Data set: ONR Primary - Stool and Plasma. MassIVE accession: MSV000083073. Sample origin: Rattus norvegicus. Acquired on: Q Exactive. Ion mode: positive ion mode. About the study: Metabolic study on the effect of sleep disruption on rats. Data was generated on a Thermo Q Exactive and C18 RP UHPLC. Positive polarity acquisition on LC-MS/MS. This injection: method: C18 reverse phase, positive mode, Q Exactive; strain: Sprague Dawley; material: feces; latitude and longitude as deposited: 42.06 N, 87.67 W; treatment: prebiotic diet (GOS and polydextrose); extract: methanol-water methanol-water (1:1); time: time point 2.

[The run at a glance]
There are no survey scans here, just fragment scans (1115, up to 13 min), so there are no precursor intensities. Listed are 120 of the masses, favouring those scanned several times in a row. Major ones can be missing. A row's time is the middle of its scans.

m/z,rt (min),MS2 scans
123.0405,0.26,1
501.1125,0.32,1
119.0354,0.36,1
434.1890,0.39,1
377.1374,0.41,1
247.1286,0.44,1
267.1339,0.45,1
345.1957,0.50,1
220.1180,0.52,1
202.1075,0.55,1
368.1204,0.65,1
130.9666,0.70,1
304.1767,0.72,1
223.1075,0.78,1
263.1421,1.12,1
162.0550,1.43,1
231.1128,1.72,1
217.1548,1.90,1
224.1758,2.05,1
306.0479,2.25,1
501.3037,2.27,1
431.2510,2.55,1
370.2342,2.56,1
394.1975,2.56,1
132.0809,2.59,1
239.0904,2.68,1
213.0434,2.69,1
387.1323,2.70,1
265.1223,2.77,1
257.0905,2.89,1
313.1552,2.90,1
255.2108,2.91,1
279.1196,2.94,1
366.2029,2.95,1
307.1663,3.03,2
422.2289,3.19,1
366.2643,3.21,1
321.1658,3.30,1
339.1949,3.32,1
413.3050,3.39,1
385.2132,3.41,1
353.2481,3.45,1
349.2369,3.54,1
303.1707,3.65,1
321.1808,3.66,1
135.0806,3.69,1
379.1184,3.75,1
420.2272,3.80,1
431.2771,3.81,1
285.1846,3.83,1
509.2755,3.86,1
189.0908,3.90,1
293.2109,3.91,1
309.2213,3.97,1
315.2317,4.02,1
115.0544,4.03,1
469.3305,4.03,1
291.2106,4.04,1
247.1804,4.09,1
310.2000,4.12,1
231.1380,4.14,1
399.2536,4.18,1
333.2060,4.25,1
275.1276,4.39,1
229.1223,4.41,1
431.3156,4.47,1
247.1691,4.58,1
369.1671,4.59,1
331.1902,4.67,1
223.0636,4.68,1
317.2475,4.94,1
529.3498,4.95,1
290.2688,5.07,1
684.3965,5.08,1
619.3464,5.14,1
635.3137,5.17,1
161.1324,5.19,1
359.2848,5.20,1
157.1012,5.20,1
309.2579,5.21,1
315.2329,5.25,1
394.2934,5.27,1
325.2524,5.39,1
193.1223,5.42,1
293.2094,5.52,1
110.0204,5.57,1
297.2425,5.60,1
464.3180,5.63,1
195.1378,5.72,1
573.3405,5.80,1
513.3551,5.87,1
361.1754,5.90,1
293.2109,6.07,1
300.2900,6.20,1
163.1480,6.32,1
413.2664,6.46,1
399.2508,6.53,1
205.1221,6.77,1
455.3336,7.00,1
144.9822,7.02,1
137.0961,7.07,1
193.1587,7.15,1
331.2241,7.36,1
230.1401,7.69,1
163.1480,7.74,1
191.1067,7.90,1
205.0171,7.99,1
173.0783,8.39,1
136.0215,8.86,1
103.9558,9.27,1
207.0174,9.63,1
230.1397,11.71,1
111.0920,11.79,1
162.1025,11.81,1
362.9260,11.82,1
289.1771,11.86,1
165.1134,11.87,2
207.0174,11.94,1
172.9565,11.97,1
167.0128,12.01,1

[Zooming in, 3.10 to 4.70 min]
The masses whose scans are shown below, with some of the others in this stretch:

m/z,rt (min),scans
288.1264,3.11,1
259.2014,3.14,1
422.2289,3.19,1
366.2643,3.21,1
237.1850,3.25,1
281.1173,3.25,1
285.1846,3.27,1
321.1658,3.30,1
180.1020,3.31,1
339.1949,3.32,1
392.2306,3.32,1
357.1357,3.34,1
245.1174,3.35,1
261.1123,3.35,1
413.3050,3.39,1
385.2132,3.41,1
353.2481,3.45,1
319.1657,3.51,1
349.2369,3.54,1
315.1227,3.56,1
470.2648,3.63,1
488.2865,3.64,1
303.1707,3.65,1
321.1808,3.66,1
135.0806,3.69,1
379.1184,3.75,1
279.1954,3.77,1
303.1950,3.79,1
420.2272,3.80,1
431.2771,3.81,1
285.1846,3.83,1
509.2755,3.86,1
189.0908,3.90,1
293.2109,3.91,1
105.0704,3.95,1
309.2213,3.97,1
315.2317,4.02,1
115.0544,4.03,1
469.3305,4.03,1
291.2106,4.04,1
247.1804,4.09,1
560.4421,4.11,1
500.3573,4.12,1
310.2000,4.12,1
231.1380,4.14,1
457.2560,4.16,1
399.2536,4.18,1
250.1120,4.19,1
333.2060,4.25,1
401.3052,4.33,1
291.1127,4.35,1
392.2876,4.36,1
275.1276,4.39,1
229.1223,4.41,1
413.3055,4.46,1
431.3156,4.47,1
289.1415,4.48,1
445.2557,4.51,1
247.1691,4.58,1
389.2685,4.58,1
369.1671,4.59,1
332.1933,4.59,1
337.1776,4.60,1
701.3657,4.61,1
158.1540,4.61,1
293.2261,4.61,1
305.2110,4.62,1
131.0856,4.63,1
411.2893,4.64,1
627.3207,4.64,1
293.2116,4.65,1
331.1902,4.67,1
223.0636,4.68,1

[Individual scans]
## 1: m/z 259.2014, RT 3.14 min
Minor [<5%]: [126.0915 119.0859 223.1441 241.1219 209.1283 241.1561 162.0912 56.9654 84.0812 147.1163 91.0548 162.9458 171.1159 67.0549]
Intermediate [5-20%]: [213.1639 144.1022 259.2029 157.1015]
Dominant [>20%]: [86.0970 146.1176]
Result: Ion C13H27N2O3+, likely [M+H]+ of C13H26N2O3; structure open. Estimated probability 0.95. Likely class: Carboxylic acids and derivatives.
Possible structures for C13H26N2O3 [M+H]+ (probability): Leu-leu-ome, COC(=O)C(CC(C)C)NC(=O)C(N)CC(C)C: 0.10 | not listed: 0.90
Assigned peaks: 259.2029 = precursor | 146.1176 = C7H16NO2+ | 144.1022 = C7H14NO2+ | 126.0915 = C7H12NO+ | 119.0859 = C9H11+ | 86.0970 = C5H12N+

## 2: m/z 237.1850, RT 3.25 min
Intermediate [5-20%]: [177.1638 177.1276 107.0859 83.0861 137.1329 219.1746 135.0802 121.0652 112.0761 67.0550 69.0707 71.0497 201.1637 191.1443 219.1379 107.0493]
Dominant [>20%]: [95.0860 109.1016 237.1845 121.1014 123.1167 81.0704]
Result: Ion C15H25O2+, likely [M+H]+ of C15H24O2; structure open. Estimated probability 0.84.
Assigned peaks: 237.1845 = precursor | 219.1746 = C15H23O+ | 201.1637 = C15H21+ | 191.1443 = C13H19O+ | 177.1638 = C13H21+ | 177.1276 = C12H17O+ | 137.1329 = C10H17+ | 135.0802 = C9H11O+ | 123.1167 = C9H15+ | 121.1014 = C9H13+ | 121.0652 = C8H9O+ | 109.1016 = C8H13+ | 107.0859 = C8H11+ | 107.0493 = C7H7O+ | 95.0860 = C7H11+ | 83.0861 = C6H11+ | 81.0704 = C6H9+ | 71.0497 = C4H7O+ | 69.0707 = C5H9+ | 67.0550 = C5H7+

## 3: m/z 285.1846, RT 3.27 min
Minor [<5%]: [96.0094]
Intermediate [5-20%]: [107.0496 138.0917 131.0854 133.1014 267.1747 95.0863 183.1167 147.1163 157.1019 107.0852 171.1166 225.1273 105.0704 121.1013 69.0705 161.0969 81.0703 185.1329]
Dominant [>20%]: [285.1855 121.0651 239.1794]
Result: Composition C19H25O2+; not identified further. Estimated probability 1.00.
Assigned peaks: 285.1855 = precursor | 267.1747 = C19H23O+ | 239.1794 = C18H23+ | 225.1273 = C16H17O+ | 185.1329 = C14H17+ | 183.1167 = C14H15+ | 171.1166 = C13H15+ | 161.0969 = C11H13O+ | 157.1019 = C12H13+ | 147.1163 = C11H15+ | 133.1014 = C10H13+ | 131.0854 = C10H11+ | 121.1013 = C9H13+ | 121.0651 = C8H9O+ | 107.0852 = C8H11+ | 107.0496 = C7H7O+ | 105.0704 = C8H9+ | 95.0863 = C7H11+ | 81.0703 = C6H9+ | 69.0705 = C5H9+

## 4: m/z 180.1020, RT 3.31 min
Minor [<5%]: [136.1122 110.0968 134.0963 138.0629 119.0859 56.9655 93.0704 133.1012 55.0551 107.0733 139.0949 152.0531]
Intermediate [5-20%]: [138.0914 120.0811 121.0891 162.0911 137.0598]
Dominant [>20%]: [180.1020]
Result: Composition C10H14NO2+; not identified further. Estimated probability 0.99.
Assigned peaks: 180.1020 = precursor | 162.0911 = C10H12NO+ | 138.0914 = C8H12NO+ | 137.0598 = C8H9O2+ | 136.1122 = C9H14N+ | 134.0963 = C9H12N+ | 121.0891 = C8H11N+• | 120.0811 = C8H10N+ | 119.0859 = C9H11+ | 110.0968 = C7H12N+ | 93.0704 = C7H9+ | 55.0551 = C4H7+

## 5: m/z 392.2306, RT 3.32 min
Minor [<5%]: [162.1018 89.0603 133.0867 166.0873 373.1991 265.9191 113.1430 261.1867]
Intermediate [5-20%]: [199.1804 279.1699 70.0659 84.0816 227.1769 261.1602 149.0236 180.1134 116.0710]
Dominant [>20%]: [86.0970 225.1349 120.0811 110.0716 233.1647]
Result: By mass alone: 120.0811 C8H10N+, 116.0710 C5H10NO2+, 110.0716 C5H8N3+, 86.0970 C5H12N+. Formula: undetermined. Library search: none.

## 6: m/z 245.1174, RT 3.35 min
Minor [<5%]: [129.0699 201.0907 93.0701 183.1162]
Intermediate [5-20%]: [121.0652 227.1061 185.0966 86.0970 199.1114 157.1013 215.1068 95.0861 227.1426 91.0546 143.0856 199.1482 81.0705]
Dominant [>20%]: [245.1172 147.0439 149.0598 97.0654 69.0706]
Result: The ion is best explained as C15H17O3+.
Assigned peaks: 245.1172 = precursor | 227.1061 = C15H15O2+ | 215.1068 = C14H15O2+ | 201.0907 = C13H13O2+ | 199.1114 = C14H15O+ | 185.0966 = C13H13O+ | 183.1162 = C14H15+ | 157.1013 = C12H13+ | 149.0598 = C9H9O2+ | 147.0439 = C9H7O2+ | 143.0856 = C11H11+ | 129.0699 = C10H9+ | 121.0652 = C8H9O+ | 97.0654 = C6H9O+ | 95.0861 = C7H11+ | 93.0701 = C7H9+ | 91.0546 = C7H7+ | 81.0705 = C6H9+ | 69.0706 = C5H9+

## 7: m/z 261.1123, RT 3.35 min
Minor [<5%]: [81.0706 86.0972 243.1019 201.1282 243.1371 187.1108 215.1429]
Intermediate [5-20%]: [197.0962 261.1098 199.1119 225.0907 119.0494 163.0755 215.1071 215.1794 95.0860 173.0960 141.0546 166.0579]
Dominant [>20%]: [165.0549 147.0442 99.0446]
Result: Composition C15H17O4+; not identified further. Estimated probability 1.00.
Assigned peaks: 261.1098 = precursor | 243.1019 = C15H15O3+ | 225.0907 = C15H13O2+ | 215.1071 = C14H15O2+ | 199.1119 = C14H15O+ | 197.0962 = C14H13O+ | 173.0960 = C12H13O+ | 165.0549 = C9H9O3+ | 163.0755 = C10H11O2+ | 147.0442 = C9H7O2+ | 141.0546 = C7H9O3+ | 119.0494 = C8H7O+ | 99.0446 = C5H7O2+ | 95.0860 = C7H11+ | 81.0706 = C6H9+

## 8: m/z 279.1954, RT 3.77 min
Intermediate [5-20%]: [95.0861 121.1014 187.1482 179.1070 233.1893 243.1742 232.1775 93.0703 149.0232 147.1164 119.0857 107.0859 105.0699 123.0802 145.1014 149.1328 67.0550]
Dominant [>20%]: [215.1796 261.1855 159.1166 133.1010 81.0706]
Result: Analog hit: 12,15-dihydroxy-7-methyl-8-oxabicyclo[11.3.0]hexadeca-2,10-dien-9-one | CC1CCCC=CC2CC(O)CC2C(O)C=CC(=O)O1 | [M+H-H2O]+ | delta +16.0313 | +CH4. (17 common, 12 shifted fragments) Ion formula C17H27O3+. The scaffold is a hypothesis.
Assigned peaks: 261.1855 = C17H25O2+ | 243.1742 = C17H23O+ | 215.1796 = C16H23+ | 187.1482 = C14H19+ | 179.1070 = C11H15O2+ | 159.1166 = C12H15+ | 149.1328 = C11H17+ | 147.1164 = C11H15+ | 145.1014 = C11H13+ | 133.1010 = C10H13+ | 123.0802 = C8H11O+ | 121.1014 = C9H13+ | 119.0857 = C9H11+ | 107.0859 = C8H11+ | 105.0699 = C8H9+ | 95.0861 = C7H11+ | 93.0703 = C7H9+ | 81.0706 = C6H9+ | 67.0550 = C5H7+

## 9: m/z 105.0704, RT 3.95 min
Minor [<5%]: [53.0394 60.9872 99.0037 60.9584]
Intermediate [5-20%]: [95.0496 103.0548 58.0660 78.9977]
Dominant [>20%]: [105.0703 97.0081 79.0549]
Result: Composition C8H9+; not identified further.

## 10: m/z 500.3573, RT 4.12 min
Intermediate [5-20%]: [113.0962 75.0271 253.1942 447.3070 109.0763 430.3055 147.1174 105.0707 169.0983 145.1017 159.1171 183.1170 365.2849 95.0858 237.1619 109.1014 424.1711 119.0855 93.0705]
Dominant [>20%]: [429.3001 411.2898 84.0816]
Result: Composition C27H50NO7+; not identified further. Estimated probability 0.94. Likely class: Steroids and steroid derivatives.
Assigned peaks: 429.3001 = C27H41O4+ | 411.2898 = C27H39O3+ | 365.2849 = C26H37O+ | 183.1170 = C14H15+ | 159.1171 = C12H15+ | 147.1174 = C11H15+ | 145.1017 = C11H13+ | 119.0855 = C9H11+ | 113.0962 = C7H13O+ | 109.1014 = C8H13+ | 105.0707 = C8H9+ | 95.0858 = C7H11+ | 93.0705 = C7H9+

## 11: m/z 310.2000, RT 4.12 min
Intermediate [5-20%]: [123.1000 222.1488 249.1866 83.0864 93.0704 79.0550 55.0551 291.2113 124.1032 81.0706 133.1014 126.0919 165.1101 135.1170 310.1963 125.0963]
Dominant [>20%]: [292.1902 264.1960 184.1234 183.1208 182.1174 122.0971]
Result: Mass differences fit H2O to 292.1902, CH2O2 to 264.1960. By mass alone: 135.1170 C10H15+, 133.1014 C10H13+, 126.0919 C7H12NO+, 125.0963 C8H13O+, 122.0971 C8H12N+, 93.0704 C7H9+. Formula: undetermined. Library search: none.

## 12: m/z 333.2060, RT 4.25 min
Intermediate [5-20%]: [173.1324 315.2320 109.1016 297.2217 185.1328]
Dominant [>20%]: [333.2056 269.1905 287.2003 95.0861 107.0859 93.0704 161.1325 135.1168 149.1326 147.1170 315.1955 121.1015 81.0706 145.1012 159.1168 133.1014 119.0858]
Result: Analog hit: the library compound | C=C1CCC2C(C)(C(=O)O)CCCC2(C)C1CCC(=CCO)CO | [M+H-H2O]+ | delta +13.9793 | +O -H2. 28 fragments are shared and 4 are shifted. Ion formula C20H29O4+. Likely change: CH2 oxidized to a carbonyl. The scaffold is a hypothesis.
Assigned peaks: 333.2056 = precursor | 315.1955 = C20H27O3+ | 287.2003 = C19H27O2+ | 269.1905 = C19H25O+ | 185.1328 = C14H17+ | 173.1324 = C13H17+ | 161.1325 = C12H17+ | 159.1168 = C12H15+ | 149.1326 = C11H17+ | 147.1170 = C11H15+ | 145.1012 = C11H13+ | 135.1168 = C10H15+ | 133.1014 = C10H13+ | 121.1015 = C9H13+ | 119.0858 = C9H11+ | 109.1016 = C8H13+ | 107.0859 = C8H11+ | 95.0861 = C7H11+ | 93.0704 = C7H9+ | 81.0706 = C6H9+

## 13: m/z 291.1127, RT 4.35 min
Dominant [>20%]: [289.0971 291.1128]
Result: C18H15N2O2+ fits the precursor's mass; [M+H]+ of C18H14N2O2. Structure not assigned.

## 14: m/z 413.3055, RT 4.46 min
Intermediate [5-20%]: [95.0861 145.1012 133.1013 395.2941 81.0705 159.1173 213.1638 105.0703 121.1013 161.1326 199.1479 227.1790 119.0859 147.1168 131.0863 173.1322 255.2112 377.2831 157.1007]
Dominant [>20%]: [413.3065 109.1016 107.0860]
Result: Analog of Dehydroeburicoic acid (C=C(CCC(C(=O)O)C1CCC2(C)C3=CCC4C(C)(CCC(O)C4(C)C)C3=CCC12C)C(C)C); mass difference -56.0626, -C4H8. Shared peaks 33, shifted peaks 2. Likely C27H40O3, observed as [M+H]+. The link is tentative.
Assigned peaks: 413.3065 = precursor | 227.1790 = C17H23+ | 213.1638 = C16H21+ | 199.1479 = C15H19+ | 173.1322 = C13H17+ | 161.1326 = C12H17+ | 159.1173 = C12H15+ | 157.1007 = C12H13+ | 147.1168 = C11H15+ | 145.1012 = C11H13+ | 133.1013 = C10H13+ | 131.0863 = C10H11+ | 121.1013 = C9H13+ | 119.0859 = C9H11+ | 109.1016 = C8H13+ | 107.0860 = C8H11+ | 105.0703 = C8H9+ | 95.0861 = C7H11+ | 81.0705 = C6H9+

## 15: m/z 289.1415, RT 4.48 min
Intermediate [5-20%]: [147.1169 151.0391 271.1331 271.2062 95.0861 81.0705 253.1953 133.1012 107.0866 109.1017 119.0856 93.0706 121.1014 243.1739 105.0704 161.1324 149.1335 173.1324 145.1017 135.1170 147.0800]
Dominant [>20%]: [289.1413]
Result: Composition C15H22NaO4+; not identified further. This ion alone may not settle the call. Estimated probability 0.93.
Assigned peaks: 289.1413 = precursor | 173.1324 = C13H17+ | 161.1324 = C12H17+ | 151.0391 = C8H7O3+ | 149.1335 = C11H17+ | 147.1169 = C11H15+ | 147.0800 = C10H11O+ | 145.1017 = C11H13+ | 135.1170 = C10H15+ | 133.1012 = C10H13+ | 121.1014 = C9H13+ | 119.0856 = C9H11+ | 109.1017 = C8H13+ | 107.0866 = C8H11+ | 105.0704 = C8H9+ | 95.0861 = C7H11+ | 93.0706 = C7H9+ | 81.0705 = C6H9+

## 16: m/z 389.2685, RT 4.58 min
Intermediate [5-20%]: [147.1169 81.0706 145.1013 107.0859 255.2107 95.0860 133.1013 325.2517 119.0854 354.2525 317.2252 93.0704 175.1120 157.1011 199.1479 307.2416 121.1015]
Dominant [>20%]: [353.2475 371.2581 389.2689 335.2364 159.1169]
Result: Ion C24H37O4+, likely [M+H-2H2O]+ of C24H40O6; structure open. Estimated probability 0.82. Likely class: Steroids and steroid derivatives.
Possible structures (probability): 3beta,7alpha,12alpha-Trihydroxychol-5-en-24-oic Acid, CC(CCC(=O)O)C1CCC2C3C(O)C=C4CC(O)CCC4(C)C3CC(O)C12C as [M+H-H2O]+: 0.11 | CC(CCC(=O)O)C1CCC2C3C(O)C(O)C4CC(O)CCC4(C)C3CC(O)C12C as [M+H-2H2O]+: 0.05 | CC(CCC(=O)O)C1CCC2C3C(=O)C(O)C4CC(O)CCC4(C)C3CCC12C as [M+H-H2O]+: 0.04 | not listed: 0.80
Assigned peaks: 389.2689 = precursor | 371.2581 = C24H35O3+ | 353.2475 = C24H33O2+ | 335.2364 = C24H31O+ | 307.2416 = C23H31+ | 255.2107 = C19H27+ | 199.1479 = C15H19+ | 175.1120 = C12H15O+ | 159.1169 = C12H15+ | 157.1011 = C12H13+ | 147.1169 = C11H15+ | 145.1013 = C11H13+ | 133.1013 = C10H13+ | 121.1015 = C9H13+ | 119.0854 = C9H11+ | 107.0859 = C8H11+ | 95.0860 = C7H11+ | 93.0704 = C7H9+ | 81.0706 = C6H9+

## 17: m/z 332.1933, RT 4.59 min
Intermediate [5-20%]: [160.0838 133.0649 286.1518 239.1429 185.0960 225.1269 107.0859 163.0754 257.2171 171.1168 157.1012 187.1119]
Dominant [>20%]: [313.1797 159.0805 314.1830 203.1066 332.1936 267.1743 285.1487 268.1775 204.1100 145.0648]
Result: Tentatively 15-Hydroxy-7-oxodehydroabietic acid, CC(C)(O)c1ccc2c(c1)C(=O)CC1C(C)(C(=O)O)CCCC21C or a related isomer (C20H26O4, [M+H]+). What was isolated is the M+1 isotope of that ion. Estimated probability 0.63.

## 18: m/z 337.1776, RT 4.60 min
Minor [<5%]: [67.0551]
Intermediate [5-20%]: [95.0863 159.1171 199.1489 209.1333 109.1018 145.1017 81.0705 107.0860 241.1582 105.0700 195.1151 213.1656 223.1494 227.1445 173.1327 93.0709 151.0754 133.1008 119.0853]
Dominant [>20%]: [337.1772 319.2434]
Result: Ion C20H26NaO3+, likely [M+Na]+ of C20H26O3; structure open. This scan alone may not settle the call. Estimated probability 0.82.
Possible structures for C20H26O3 [M+Na]+ (probability): 4-Oxoretinoic acid, CC(C=CC1=C(C)C(=O)CCC1(C)C)=CC=CC(C)=CC(=O)O: 0.29 | CC1CC(=O)CC2=CCC3C4CCC(=O)C4(C)CCC3C21C=O: 0.06 | not listed: 0.65
Assigned peaks: 337.1772 = precursor | 241.1582 = C17H21O+ | 223.1494 = C17H19+ | 209.1333 = C16H17+ | 199.1489 = C15H19+ | 173.1327 = C13H17+ | 159.1171 = C12H15+ | 151.0754 = C9H11O2+ | 145.1017 = C11H13+ | 133.1008 = C10H13+ | 119.0853 = C9H11+ | 109.1018 = C8H13+ | 107.0860 = C8H11+ | 105.0700 = C8H9+ | 95.0863 = C7H11+ | 93.0709 = C7H9+ | 81.0705 = C6H9+ | 67.0551 = C5H7+

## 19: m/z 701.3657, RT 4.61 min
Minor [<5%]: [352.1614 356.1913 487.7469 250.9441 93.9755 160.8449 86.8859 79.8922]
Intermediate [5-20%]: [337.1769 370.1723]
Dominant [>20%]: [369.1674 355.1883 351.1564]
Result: Ion formula probably C40H54NaO9+. Estimated probability 0.60.
Assigned peaks: 369.1674 = C20H26NaO5+ | 355.1883 = C20H28NaO4+ | 351.1564 = C20H24NaO4+ | 337.1769 = C20H26NaO3+

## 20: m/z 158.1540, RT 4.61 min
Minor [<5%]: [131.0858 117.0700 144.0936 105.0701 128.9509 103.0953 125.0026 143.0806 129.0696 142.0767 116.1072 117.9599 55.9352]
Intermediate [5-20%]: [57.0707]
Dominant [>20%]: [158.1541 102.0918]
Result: Ion C9H20NO+, likely [M+H]+ of C9H19NO; structure open. This scan alone may not settle the call. Estimated probability 0.79.
Assigned peaks: 158.1541 = precursor | 102.0918 = C5H12NO+ | 57.0707 = C4H9+

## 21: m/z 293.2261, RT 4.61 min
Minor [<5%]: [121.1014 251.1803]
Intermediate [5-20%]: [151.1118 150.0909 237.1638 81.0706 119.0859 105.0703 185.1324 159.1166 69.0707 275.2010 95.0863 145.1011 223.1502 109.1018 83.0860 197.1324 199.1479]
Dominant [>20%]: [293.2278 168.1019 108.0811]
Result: Ion formula probably C22H29+. This ion alone may not settle the call. Much of the strong signal is not assigned to this ion.

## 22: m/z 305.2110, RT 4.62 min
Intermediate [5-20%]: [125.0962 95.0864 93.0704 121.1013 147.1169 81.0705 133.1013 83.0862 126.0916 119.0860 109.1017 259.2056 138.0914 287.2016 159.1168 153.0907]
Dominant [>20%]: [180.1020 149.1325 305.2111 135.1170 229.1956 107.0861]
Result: Composition C19H29O3+; not identified further. Estimated probability 1.00.
Assigned peaks: 305.2111 = precursor | 287.2016 = C19H27O2+ | 259.2056 = C18H27O+ | 229.1956 = C17H25+ | 159.1168 = C12H15+ | 153.0907 = C9H13O2+ | 149.1325 = C11H17+ | 147.1169 = C11H15+ | 135.1170 = C10H15+ | 133.1013 = C10H13+ | 125.0962 = C8H13O+ | 121.1013 = C9H13+ | 119.0860 = C9H11+ | 109.1017 = C8H13+ | 107.0861 = C8H11+ | 95.0864 = C7H11+ | 93.0704 = C7H9+ | 83.0862 = C6H11+ | 81.0705 = C6H9+

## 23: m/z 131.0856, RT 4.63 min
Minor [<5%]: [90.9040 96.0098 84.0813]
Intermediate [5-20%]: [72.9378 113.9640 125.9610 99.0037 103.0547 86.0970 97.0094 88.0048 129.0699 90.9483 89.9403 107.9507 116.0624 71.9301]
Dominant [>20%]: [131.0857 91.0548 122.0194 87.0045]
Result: Mass differences fit C2H4 to 103.0547. By mass alone: 129.0699 C10H9+, 103.0547 C8H7+, 91.0548 C7H7+. Formula: undetermined. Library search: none.

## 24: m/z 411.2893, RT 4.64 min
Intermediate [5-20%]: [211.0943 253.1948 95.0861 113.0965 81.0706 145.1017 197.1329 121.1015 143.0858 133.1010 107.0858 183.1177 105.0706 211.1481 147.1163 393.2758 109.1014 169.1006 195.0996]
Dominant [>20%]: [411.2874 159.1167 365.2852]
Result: Mass differences fit CH2O2 to 365.2852. By mass alone: 159.1167 C12H15+, 145.1017 C11H13+, 143.0858 C11H11+, 133.1010 C10H13+, 121.1015 C9H13+, 113.0965 C7H13O+, 109.1014 C8H13+, 107.0858 C8H11+, 105.0706 C8H9+, 95.0861 C7H11+. Formula: undetermined. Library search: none.

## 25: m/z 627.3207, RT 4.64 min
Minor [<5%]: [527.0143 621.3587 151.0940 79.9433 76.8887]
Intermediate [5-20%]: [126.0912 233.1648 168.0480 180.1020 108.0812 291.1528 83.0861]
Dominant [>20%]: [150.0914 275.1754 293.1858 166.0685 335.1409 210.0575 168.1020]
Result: Ion C33H47N4O6S+, likely [M+H]+ of C33H46N4O6S; structure open. Estimated probability 0.81.
Assigned peaks: 293.1858 = C16H25N2O3+ | 291.1528 = C16H23N2OS+ | 275.1754 = C16H23N2O2+ | 233.1648 = C14H21N2O+ | 210.0575 = C8H10N4OS+• | 180.1020 = C10H14NO2+ | 168.1020 = C9H14NO2+ | 168.0480 = C8H10NOS+ | 166.0685 = C9H12NS+ | 150.0914 = C9H12NO+ | 126.0912 = C7H12NO+ | 108.0812 = C7H10N+ | 83.0861 = C6H11+

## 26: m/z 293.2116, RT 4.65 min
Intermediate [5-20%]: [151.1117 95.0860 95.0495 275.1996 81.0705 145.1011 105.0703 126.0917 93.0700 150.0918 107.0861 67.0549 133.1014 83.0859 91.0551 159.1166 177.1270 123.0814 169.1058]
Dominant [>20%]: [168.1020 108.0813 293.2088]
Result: Composition C18H29O3+; not identified further. Much of the strong signal is not assigned to this ion.

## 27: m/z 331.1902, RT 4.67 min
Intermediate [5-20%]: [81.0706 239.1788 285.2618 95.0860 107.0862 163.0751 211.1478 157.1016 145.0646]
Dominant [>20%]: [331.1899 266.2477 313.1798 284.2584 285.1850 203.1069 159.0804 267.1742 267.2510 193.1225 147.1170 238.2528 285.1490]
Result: Ion formula probably C20H27O4+. Estimated probability 0.88.
Assigned peaks: 331.1899 = precursor | 313.1798 = C20H25O3+ | 285.1850 = C19H25O2+ | 285.1490 = C18H21O3+ | 267.1742 = C19H23O+ | 239.1788 = C18H23+ | 211.1478 = C16H19+ | 203.1069 = C13H15O2+ | 193.1225 = C12H17O2+ | 163.0751 = C10H11O2+ | 159.0804 = C11H11O+ | 157.1016 = C12H13+ | 147.1170 = C11H15+ | 145.0646 = C10H9O+ | 107.0862 = C8H11+ | 95.0860 = C7H11+ | 81.0706 = C6H9+

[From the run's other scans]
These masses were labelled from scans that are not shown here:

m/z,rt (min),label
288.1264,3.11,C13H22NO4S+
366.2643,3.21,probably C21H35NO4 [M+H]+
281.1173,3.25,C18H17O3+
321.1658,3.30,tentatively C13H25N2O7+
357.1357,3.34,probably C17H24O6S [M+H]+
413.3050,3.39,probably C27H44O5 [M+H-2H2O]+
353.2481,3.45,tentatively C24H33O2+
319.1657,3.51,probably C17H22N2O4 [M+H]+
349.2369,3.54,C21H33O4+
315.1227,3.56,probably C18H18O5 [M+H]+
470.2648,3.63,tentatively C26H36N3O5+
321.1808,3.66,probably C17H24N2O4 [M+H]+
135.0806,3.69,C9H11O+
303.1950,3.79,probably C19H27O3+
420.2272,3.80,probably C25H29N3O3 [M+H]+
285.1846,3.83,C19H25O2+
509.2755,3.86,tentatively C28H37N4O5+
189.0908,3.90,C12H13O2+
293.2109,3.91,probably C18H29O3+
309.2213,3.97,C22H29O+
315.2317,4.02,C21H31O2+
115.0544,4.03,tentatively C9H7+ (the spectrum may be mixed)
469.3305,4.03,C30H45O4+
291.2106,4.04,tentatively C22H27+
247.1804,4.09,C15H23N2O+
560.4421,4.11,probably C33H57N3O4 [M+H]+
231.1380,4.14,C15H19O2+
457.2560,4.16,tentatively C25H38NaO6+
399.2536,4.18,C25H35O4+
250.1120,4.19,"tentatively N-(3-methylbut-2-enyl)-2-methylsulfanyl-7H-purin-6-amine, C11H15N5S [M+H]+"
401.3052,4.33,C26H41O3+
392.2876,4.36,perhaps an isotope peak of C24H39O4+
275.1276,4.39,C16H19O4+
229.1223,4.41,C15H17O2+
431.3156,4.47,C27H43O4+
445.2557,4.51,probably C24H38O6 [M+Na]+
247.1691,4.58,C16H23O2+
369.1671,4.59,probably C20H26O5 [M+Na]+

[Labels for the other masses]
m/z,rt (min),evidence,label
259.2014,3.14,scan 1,probably C13H26N2O3 [M+H]+
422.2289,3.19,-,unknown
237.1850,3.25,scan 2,probably C15H24O2 [M+H]+
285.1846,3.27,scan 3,C19H25O2+
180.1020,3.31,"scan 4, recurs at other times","C10H14NO2+ (perhaps background, or a peak's tail)"
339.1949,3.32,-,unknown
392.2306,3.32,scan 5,unknown
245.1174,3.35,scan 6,C15H17O3+
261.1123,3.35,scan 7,C15H17O4+
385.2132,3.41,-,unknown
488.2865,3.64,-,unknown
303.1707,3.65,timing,probably [M+H-H2O]+ of the molecule that gives 321.1808 (C17H24N2O4)
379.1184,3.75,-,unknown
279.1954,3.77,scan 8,C17H27O3+
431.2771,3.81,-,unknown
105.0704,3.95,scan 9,probably C8H9+
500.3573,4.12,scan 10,C27H50NO7+
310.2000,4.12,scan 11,unknown
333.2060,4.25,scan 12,C20H29O4+
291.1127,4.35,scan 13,probably C18H14N2O2 [M+H]+
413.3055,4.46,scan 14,probably C27H40O3 [M+H]+
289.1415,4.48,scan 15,probably C15H22NaO4+
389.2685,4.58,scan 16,probably C24H40O6 [M+H-2H2O]+
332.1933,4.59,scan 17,perhaps an isotope peak of C20H27O4+
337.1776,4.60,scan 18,probably C20H26O3 [M+Na]+
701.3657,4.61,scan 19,tentatively C40H54NaO9+
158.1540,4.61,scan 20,probably C9H19NO [M+H]+
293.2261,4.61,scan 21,tentatively C22H29+ (the spectrum may be mixed)
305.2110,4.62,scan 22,C19H29O3+
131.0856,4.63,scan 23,unknown
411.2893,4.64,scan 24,unknown
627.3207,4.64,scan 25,probably C33H46N4O6S [M+H]+
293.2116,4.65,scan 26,probably C18H29O3+ (the spectrum may be mixed)
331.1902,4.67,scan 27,tentatively C20H27O4+
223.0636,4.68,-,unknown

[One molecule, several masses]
- At 3.66 min, 2 masses probably come from one molecule, C17H24N2O4: 321.1808 [M+H]+ and 303.1707 [M+H-H2O]+.